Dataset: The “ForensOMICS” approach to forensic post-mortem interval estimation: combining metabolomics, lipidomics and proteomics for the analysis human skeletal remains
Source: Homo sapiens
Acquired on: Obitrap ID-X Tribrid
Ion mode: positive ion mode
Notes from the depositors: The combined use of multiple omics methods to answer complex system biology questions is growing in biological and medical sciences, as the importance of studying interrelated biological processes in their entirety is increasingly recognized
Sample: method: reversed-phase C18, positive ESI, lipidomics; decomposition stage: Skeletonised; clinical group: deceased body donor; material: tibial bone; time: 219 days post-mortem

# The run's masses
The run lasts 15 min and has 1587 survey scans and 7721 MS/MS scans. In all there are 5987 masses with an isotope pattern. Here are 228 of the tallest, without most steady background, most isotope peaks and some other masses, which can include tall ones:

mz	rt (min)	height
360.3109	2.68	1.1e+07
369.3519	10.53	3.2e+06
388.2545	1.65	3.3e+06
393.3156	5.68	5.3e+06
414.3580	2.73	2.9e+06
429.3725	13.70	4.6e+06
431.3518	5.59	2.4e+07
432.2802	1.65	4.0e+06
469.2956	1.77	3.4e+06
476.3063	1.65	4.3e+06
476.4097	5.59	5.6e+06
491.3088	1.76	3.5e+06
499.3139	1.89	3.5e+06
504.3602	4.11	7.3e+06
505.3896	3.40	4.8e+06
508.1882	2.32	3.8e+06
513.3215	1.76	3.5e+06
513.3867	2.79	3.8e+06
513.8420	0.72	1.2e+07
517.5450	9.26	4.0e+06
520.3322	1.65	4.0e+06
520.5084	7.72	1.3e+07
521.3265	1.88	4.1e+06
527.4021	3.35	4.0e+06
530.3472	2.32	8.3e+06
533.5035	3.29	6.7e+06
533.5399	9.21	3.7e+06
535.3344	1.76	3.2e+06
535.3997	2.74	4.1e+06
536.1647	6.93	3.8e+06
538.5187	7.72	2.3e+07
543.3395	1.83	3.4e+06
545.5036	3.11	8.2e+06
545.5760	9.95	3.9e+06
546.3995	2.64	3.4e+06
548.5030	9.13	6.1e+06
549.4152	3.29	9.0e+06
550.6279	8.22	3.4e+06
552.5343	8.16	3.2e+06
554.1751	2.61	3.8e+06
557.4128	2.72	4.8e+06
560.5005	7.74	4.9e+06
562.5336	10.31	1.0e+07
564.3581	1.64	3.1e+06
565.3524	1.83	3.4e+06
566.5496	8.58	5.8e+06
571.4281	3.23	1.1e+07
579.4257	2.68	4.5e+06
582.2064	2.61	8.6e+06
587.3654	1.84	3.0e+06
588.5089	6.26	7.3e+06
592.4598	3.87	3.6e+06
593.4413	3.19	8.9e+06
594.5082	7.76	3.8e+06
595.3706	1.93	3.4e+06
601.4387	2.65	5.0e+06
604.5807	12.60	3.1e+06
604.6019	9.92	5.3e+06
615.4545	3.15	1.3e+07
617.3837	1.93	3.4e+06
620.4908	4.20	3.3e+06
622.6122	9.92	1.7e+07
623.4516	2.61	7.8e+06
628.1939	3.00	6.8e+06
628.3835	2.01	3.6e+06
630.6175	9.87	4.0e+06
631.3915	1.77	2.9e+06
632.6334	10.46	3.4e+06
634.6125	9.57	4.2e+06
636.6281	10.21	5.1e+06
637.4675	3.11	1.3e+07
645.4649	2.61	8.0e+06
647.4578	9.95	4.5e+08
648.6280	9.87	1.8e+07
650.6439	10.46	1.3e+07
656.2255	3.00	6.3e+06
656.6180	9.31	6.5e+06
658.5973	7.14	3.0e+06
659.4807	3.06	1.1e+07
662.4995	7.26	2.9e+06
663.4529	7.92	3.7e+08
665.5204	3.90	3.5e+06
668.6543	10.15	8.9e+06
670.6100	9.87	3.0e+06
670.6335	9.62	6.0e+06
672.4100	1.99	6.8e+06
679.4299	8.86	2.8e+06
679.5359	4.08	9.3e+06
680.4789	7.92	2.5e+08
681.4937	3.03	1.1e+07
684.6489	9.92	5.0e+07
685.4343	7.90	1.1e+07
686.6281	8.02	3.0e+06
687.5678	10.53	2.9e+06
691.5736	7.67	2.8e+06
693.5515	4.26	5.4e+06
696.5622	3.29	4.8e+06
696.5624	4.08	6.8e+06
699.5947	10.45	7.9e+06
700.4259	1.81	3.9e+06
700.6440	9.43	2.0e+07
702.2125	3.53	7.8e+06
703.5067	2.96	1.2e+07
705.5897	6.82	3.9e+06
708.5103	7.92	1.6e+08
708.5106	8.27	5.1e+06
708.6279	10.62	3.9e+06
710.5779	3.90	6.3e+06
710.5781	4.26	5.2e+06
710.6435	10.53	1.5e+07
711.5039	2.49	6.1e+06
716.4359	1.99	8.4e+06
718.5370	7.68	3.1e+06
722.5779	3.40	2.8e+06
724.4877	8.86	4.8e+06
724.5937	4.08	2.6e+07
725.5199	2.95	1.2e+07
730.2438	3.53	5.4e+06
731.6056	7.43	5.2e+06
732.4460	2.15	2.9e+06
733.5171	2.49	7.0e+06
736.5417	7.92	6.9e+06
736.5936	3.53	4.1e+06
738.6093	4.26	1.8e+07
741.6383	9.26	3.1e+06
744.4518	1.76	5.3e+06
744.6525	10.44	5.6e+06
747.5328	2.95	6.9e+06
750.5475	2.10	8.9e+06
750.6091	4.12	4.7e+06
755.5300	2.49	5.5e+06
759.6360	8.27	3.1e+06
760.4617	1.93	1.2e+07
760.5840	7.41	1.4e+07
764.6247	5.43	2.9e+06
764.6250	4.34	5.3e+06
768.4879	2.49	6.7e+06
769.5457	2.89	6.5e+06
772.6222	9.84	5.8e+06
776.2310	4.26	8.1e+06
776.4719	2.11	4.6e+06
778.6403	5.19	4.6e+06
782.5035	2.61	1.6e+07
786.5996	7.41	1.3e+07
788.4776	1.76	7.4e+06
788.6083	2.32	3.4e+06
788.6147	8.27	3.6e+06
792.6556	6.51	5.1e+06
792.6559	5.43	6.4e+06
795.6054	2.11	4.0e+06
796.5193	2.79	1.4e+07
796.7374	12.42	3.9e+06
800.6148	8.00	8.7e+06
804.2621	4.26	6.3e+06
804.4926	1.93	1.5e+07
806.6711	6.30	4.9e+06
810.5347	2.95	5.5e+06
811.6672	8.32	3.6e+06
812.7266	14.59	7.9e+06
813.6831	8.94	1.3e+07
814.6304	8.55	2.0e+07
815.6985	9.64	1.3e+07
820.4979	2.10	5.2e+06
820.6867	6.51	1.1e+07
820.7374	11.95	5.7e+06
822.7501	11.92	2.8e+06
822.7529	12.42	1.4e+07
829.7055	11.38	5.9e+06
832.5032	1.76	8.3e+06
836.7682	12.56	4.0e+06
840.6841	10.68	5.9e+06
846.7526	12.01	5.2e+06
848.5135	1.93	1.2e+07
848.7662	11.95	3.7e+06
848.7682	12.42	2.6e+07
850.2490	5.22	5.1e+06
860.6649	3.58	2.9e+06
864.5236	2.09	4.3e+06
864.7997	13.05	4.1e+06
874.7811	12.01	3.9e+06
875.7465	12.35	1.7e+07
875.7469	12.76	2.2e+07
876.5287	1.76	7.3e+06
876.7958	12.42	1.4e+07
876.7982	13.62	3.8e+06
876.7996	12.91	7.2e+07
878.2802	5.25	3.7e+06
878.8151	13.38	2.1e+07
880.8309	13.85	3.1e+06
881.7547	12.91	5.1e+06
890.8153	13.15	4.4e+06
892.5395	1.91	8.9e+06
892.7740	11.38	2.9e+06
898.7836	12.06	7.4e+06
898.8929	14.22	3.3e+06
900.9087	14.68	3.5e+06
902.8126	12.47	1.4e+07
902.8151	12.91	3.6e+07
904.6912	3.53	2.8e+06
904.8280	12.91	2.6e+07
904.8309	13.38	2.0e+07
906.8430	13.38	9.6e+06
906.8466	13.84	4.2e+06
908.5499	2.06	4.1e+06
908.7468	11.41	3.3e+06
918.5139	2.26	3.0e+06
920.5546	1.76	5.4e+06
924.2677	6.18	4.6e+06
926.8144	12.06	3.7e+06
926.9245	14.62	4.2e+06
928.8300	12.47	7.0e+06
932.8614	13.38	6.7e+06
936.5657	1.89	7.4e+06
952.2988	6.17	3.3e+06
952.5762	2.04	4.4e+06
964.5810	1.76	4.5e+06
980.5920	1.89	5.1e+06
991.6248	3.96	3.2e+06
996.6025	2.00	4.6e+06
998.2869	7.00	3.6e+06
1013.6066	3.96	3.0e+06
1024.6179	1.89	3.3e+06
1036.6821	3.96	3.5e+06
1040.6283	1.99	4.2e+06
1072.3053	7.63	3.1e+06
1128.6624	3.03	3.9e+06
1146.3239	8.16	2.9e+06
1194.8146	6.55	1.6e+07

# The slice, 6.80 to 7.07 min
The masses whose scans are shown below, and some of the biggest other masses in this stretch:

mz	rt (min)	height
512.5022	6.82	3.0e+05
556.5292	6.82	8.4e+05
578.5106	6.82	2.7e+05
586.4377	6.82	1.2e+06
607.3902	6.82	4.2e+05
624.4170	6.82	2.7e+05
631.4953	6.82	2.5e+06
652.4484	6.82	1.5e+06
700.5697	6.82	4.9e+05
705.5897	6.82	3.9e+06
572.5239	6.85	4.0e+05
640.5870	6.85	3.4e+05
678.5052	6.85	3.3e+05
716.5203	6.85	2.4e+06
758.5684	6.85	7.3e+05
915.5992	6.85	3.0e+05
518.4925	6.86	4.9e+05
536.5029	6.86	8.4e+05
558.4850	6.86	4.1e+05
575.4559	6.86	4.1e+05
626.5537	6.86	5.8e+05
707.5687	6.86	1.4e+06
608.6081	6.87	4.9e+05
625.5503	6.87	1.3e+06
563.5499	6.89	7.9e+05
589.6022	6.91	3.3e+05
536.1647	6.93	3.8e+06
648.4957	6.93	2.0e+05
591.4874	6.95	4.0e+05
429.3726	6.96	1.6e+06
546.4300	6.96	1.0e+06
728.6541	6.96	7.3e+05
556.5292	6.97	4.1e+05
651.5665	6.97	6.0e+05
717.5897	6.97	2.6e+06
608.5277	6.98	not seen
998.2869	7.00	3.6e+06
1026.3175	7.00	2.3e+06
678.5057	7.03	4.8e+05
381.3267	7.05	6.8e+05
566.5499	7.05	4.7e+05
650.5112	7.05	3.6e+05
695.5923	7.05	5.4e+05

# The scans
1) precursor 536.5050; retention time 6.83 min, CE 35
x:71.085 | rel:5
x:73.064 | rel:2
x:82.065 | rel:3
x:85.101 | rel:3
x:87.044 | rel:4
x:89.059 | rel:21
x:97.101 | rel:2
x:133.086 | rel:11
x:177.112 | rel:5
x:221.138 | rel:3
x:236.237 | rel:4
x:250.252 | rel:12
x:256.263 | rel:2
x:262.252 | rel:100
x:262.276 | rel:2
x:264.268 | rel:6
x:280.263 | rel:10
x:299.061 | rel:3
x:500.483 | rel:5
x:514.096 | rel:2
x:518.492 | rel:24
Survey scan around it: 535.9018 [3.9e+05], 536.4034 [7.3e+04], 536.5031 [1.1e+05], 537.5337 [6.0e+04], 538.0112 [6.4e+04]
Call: A weak lead: Cer 34:2;O2, C34H65NO3, [M+H]+. The spectrum may be mixed.
Assigned peaks: 71.085 C5H11+; 236.237 C16H30N+; 250.252 C17H32N+; 262.252 C18H32N+; 264.268 C18H34N+; 280.263 C18H34NO+; 500.483 C34H62NO+; 518.492 C34H64NO2+

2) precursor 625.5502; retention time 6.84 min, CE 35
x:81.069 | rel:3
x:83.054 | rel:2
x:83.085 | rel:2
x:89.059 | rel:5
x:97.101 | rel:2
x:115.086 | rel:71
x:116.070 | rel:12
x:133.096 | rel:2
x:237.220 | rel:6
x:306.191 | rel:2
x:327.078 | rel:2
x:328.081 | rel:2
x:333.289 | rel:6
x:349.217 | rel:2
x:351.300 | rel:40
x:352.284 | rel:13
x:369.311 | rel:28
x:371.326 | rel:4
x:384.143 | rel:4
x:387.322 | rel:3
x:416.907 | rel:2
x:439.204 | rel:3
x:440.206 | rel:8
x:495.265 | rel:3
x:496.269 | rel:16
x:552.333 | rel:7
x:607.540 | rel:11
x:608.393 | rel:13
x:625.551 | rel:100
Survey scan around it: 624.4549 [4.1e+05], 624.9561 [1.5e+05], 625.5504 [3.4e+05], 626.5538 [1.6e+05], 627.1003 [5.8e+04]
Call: Ion C37H73N2O5+, likely [M+H]+ of C37H72N2O5; structure open.
Assigned peaks: 115.086 C5H11N2O+; 116.070 C5H10NO2+; 237.220 C16H29O+; 333.289 C21H37N2O+; 351.300 C21H39N2O2+; 352.284 C21H38NO3+; 369.311 C21H41N2O3+; 371.326 C21H43N2O3+; 607.540 C37H71N2O4+; 625.551 precursor
Candidates for C37H72N2O5 [M+H]+, with the chance of each: CCCCCCCCCCCCCCCC(=O)OC(CCCCCCCCCCCCC)CC(=O)NC(CCCN)C(=O)O, p=0.50; CCCCCCCCCCCCCCCC(=O)OC(CCCCCCCC)CCCCCCC(=O)NC(CCCN)C(=O)O, p=0.15; other, p=0.35

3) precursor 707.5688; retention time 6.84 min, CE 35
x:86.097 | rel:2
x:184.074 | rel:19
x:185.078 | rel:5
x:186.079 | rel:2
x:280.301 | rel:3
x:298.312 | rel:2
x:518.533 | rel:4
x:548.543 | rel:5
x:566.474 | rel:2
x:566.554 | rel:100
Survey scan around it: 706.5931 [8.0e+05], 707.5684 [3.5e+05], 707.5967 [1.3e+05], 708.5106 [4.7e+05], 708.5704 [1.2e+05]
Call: Composition C38H80N2O7P+; not identified further.

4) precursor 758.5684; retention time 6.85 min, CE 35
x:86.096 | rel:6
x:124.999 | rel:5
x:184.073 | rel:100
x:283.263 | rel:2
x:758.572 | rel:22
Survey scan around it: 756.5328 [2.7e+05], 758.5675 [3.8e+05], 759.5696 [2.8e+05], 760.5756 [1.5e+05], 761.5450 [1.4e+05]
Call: [M+H]+ of PC 34:2, C42H80NO8P (rule-based lipid annotation).
Assigned peaks: 86.096 C5H12N+; 124.999 C2H6O4P+; 184.073 C5H15NO4P+; 758.572 precursor

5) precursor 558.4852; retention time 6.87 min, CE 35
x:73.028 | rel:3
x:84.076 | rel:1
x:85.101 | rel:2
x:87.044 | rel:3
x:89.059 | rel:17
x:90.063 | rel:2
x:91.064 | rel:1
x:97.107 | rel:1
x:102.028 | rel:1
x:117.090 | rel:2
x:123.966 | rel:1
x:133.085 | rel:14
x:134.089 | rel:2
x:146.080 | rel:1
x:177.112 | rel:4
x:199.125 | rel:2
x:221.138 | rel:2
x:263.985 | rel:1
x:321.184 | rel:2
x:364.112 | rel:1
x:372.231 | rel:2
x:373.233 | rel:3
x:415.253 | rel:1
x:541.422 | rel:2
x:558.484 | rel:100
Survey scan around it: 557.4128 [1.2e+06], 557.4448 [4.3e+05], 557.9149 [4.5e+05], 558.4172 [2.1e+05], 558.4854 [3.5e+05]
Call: Appears at about the same time as scan 1, and together they fit one molecule, C34H65NO3, as [M+H]+ there and [M+Na]+ here. Likely the lipid Cer 34:2;O2 (C34H65NO3, [M+Na]+). Another ion of the same compound would help confirm this. The spectrum may be mixed.
Assigned peaks: 73.028 C3H5O2+; 85.101 C6H13+; 87.044 C4H7O2+; 117.090 C6H13O2+; 146.080 C6H12NO3+; 558.484 precursor

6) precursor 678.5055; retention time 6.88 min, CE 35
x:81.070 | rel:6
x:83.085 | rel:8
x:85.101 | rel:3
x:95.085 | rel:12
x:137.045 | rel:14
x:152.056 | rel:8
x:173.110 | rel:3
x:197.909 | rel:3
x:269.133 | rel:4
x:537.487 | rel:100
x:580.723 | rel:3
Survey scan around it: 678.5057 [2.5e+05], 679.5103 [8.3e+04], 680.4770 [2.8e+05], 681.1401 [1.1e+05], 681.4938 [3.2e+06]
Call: Fragments are those of a phosphatidylethanolamine. Mass fits PE 31:0, C36H72NO8P, as [M+H]+.
Assigned peaks: 81.070 C6H9+; 83.085 C6H11+; 95.085 C7H11+; 537.487 C34H65O4+

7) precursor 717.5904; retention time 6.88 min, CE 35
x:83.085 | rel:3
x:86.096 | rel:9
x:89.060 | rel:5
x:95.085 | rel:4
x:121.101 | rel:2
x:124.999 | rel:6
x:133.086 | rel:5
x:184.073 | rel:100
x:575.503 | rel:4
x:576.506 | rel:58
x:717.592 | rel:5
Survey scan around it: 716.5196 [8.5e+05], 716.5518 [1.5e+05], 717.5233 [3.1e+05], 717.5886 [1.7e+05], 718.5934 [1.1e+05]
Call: Ion C40H82N2O6P+, likely [M+H]+ of C40H81N2O6P; structure open.
Assigned peaks: 86.096 C5H12N+; 95.085 C7H11+; 124.999 C2H6O4P+; 184.073 C5H15NO4P+; 717.592 precursor

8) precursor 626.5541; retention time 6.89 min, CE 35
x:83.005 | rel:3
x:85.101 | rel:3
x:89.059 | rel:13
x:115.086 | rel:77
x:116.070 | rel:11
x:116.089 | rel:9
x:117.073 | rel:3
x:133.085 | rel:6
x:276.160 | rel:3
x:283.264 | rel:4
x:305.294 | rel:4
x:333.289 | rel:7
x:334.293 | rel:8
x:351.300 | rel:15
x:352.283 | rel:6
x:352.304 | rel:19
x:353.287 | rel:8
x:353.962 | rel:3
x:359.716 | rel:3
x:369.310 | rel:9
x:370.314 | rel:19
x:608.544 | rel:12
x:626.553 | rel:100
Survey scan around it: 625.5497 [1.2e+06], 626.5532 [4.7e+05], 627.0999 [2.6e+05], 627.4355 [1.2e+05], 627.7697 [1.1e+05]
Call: [M+H]+ of C37H72N2O5; a weak lead is CCCCCCCCCCCCCCCC(=O)OC(CCCCCCCCCCCCC)CC(=O)NC(CCCN)C(=O)O or something close to it. Class: Carboxylic acids and derivatives. What was isolated is the M+1 isotope of that ion.

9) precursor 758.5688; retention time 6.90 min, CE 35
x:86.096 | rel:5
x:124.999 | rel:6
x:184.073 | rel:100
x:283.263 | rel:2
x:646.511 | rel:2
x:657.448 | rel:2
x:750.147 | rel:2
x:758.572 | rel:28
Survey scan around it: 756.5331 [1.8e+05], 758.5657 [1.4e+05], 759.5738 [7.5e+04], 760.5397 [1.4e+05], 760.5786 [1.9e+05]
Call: Level 3: PC 34:2 | C42H80NO8P | [M+H]+. Only the total of carbons and double bonds is known.
Assigned peaks: 86.096 C5H12N+; 124.999 C2H6O4P+; 184.073 C5H15NO4P+; 758.572 precursor

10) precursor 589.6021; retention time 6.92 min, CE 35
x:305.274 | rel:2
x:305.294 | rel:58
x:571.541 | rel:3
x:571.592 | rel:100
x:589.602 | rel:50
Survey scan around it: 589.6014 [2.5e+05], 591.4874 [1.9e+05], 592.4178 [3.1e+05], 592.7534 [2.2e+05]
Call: Best ion formula, uncertain: C39H77N2O+.
Assigned peaks: 305.294 C20H37N2+; 571.592 C39H75N2+; 589.602 precursor

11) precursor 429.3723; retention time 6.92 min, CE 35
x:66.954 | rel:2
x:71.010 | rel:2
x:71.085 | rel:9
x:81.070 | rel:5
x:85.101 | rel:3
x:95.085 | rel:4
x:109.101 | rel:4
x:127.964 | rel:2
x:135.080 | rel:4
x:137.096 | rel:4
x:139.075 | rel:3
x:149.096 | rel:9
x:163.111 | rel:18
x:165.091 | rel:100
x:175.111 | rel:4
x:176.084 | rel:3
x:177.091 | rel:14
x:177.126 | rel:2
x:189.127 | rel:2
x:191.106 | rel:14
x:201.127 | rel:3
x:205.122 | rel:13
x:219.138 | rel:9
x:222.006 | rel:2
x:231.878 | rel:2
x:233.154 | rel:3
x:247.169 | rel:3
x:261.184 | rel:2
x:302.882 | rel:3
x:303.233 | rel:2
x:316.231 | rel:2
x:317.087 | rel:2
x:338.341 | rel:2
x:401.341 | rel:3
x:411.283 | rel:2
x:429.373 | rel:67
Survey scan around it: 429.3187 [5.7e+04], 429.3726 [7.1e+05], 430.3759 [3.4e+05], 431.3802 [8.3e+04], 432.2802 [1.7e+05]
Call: Composition C29H49O2+; not identified further.
Assigned peaks: 71.085 C5H11+; 81.070 C6H9+; 135.080 C9H11O+; 137.096 C9H13O+; 149.096 C10H13O+; 163.111 C11H15O+; 165.091 C10H13O2+; 175.111 C12H15O+; 177.091 C11H13O2+; 191.106 C12H15O2+; 205.122 C13H17O2+; 219.138 C14H19O2+; 429.373 precursor

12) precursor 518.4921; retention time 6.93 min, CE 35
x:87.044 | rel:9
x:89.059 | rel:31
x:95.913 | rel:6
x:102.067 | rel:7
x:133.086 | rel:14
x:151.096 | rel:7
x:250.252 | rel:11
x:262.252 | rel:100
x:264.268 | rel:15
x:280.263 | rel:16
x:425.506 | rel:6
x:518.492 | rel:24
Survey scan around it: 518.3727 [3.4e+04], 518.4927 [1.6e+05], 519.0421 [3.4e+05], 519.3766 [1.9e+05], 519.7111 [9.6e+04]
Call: Comes out with scan 1, and the two masses fit one molecule, C34H65NO3, as [M+H]+ there and [M+H-H2O]+ here. So this ion is probably C34H64NO2+.
Assigned peaks: 87.044 C4H7O2+; 250.252 C17H32N+; 262.252 C18H32N+; 264.268 C18H34N+; 280.263 C18H34NO+; 518.492 precursor

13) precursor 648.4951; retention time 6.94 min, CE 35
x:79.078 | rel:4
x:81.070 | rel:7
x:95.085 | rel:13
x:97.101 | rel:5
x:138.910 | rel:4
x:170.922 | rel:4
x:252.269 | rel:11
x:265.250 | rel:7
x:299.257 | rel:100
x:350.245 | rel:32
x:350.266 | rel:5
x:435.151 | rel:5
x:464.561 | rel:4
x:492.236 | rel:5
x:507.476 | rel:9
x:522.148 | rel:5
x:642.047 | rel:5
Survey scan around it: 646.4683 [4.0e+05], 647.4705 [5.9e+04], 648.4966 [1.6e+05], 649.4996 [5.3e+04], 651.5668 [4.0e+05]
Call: Ion C35H71NO7P+, likely [M+H]+ of C35H70NO7P; structure open.
Assigned peaks: 81.070 C6H9+; 95.085 C7H11+; 97.101 C7H13+; 252.269 C17H34N+; 299.257 C18H35O3+; 350.245 C17H37NO4P+; 507.476 C33H63O3+

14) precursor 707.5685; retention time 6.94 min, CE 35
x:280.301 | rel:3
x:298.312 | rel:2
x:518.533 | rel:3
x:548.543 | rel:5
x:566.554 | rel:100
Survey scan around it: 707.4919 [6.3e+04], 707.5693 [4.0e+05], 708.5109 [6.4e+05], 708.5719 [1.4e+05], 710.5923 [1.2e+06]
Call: Ion C38H80N2O7P+, likely [M+H]+ of C38H79N2O7P; structure open. Class: Organic phosphoric acids and derivatives.

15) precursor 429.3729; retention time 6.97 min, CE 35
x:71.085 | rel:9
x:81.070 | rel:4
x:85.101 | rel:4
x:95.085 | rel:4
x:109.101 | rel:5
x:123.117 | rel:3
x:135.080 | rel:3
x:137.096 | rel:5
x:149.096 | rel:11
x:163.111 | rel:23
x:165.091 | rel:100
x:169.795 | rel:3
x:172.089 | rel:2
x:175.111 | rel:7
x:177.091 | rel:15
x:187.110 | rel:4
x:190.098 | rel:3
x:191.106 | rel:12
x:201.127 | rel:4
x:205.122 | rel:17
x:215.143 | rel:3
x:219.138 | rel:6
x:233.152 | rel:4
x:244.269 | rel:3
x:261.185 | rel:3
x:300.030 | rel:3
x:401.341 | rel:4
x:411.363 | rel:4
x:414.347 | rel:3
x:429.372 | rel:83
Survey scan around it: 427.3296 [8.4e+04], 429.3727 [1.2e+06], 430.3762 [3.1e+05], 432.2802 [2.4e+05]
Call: Composition C29H49O2+; not identified further. Class: Prenol lipids.
Assigned peaks: 71.085 C5H11+; 81.070 C6H9+; 109.101 C8H13+; 137.096 C9H13O+; 149.096 C10H13O+; 163.111 C11H15O+; 165.091 C10H13O2+; 175.111 C12H15O+; 177.091 C11H13O2+; 191.106 C12H15O2+; 205.122 C13H17O2+; 219.138 C14H19O2+; 429.372 precursor

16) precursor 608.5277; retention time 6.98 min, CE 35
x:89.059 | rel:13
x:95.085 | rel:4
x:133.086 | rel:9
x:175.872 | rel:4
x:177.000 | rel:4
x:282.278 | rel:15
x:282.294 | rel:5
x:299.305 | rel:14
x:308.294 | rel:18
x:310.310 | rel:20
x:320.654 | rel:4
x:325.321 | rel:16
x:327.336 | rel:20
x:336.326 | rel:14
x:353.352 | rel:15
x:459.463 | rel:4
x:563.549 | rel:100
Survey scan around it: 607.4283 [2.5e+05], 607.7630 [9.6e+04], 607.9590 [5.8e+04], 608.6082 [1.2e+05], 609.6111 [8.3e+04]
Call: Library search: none. No confident formula. Low-mass fragments fit 89.059 C4H9O2+.

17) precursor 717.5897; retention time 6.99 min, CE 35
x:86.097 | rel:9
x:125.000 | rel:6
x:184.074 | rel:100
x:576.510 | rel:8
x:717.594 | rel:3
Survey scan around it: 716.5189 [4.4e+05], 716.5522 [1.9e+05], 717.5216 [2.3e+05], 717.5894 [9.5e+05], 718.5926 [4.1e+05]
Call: Ion C40H82N2O6P+, likely [M+H]+ of C40H81N2O6P; structure open.
Assigned peaks: 86.097 C5H12N+; 125.000 C2H6O4P+; 576.510 C33H71NO4P+; 717.594 precursor

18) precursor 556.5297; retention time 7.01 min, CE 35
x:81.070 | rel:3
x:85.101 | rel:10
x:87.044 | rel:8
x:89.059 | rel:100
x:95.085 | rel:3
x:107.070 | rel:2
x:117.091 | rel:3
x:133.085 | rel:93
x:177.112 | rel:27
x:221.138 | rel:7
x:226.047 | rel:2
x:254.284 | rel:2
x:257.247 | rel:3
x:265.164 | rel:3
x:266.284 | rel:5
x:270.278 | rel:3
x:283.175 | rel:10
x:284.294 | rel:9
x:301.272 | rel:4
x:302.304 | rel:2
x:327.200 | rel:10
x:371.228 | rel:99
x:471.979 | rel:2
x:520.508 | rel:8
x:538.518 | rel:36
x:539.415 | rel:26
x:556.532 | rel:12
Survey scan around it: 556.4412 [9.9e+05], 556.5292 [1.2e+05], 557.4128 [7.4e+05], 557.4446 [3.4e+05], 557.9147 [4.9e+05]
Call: Ion C34H70NO4+, likely [M+H]+ of C34H69NO4; structure open.
Assigned peaks: 85.101 C6H13+; 87.044 C4H7O2+; 266.284 C18H36N+; 284.294 C18H38NO+; 301.272 C18H37O3+; 520.508 C34H66NO2+; 538.518 C34H68NO3+; 556.532 precursor

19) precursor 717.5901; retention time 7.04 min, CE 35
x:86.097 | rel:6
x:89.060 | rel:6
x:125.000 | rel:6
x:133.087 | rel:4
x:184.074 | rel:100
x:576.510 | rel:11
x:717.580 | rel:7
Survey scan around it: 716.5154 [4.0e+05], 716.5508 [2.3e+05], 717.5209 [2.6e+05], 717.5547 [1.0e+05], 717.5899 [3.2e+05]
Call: Ion C40H82N2O6P+, likely [M+H]+ of C40H81N2O6P; structure open. Class: Sphingolipids.
Assigned peaks: 86.097 C5H12N+; 125.000 C2H6O4P+; 576.510 C33H71NO4P+; 717.580 precursor

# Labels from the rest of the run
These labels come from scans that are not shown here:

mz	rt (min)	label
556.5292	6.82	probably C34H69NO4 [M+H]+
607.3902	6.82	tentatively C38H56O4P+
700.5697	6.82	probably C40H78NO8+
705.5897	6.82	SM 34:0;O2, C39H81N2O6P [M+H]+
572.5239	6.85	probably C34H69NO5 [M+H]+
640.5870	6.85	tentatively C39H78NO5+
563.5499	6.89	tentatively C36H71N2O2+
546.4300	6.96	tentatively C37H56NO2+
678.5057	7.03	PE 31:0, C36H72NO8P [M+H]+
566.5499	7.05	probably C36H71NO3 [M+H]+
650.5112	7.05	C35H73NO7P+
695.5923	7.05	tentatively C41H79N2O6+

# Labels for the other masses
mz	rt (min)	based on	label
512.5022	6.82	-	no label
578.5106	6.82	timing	probably [M+Na]+ of the molecule that gives 556.5292 (C34H69NO4)
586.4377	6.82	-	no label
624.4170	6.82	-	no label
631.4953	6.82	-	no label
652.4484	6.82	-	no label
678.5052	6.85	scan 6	PE 31:0, C36H72NO8P [M+H]+
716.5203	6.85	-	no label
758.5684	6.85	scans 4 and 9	PC 34:2, C42H80NO8P [M+H]+
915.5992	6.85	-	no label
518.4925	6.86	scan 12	probably C34H65NO3 [M+H-H2O]+
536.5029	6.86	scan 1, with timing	probably [M+H]+ of the molecule that gives 558.4850 (likely Cer 34:2;O2)
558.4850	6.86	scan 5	likely Cer 34:2;O2, C34H65NO3 [M+Na]+ (the spectrum may be mixed)
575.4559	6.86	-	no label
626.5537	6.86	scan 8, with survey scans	probably an isotope peak of 625.5503
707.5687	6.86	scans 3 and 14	probably C38H79N2O7P [M+H]+
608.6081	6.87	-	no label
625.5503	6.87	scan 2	probably C37H72N2O5 [M+H]+
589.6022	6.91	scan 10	tentatively C39H77N2O+
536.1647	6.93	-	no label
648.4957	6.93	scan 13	probably C35H70NO7P [M+H]+
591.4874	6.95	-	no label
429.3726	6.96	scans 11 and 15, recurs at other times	C29H49O2+ (perhaps background, or a peak's tail)
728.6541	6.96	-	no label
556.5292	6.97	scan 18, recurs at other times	probably C34H69NO4 [M+H]+ (perhaps background, or a peak's tail)
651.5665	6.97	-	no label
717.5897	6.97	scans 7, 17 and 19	probably C40H81N2O6P [M+H]+
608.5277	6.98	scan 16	no label
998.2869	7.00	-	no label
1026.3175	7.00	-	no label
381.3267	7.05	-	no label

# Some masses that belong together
- At 6.82 min, 2 masses probably come from one molecule, C34H69NO4: 556.5292 [M+H]+ and 578.5106 [M+Na]+.
- At 6.86 min, 2 masses probably come from one molecule, likely Cer 34:2;O2 (C34H65NO3): 558.4850 [M+Na]+ and 536.5029 [M+H]+.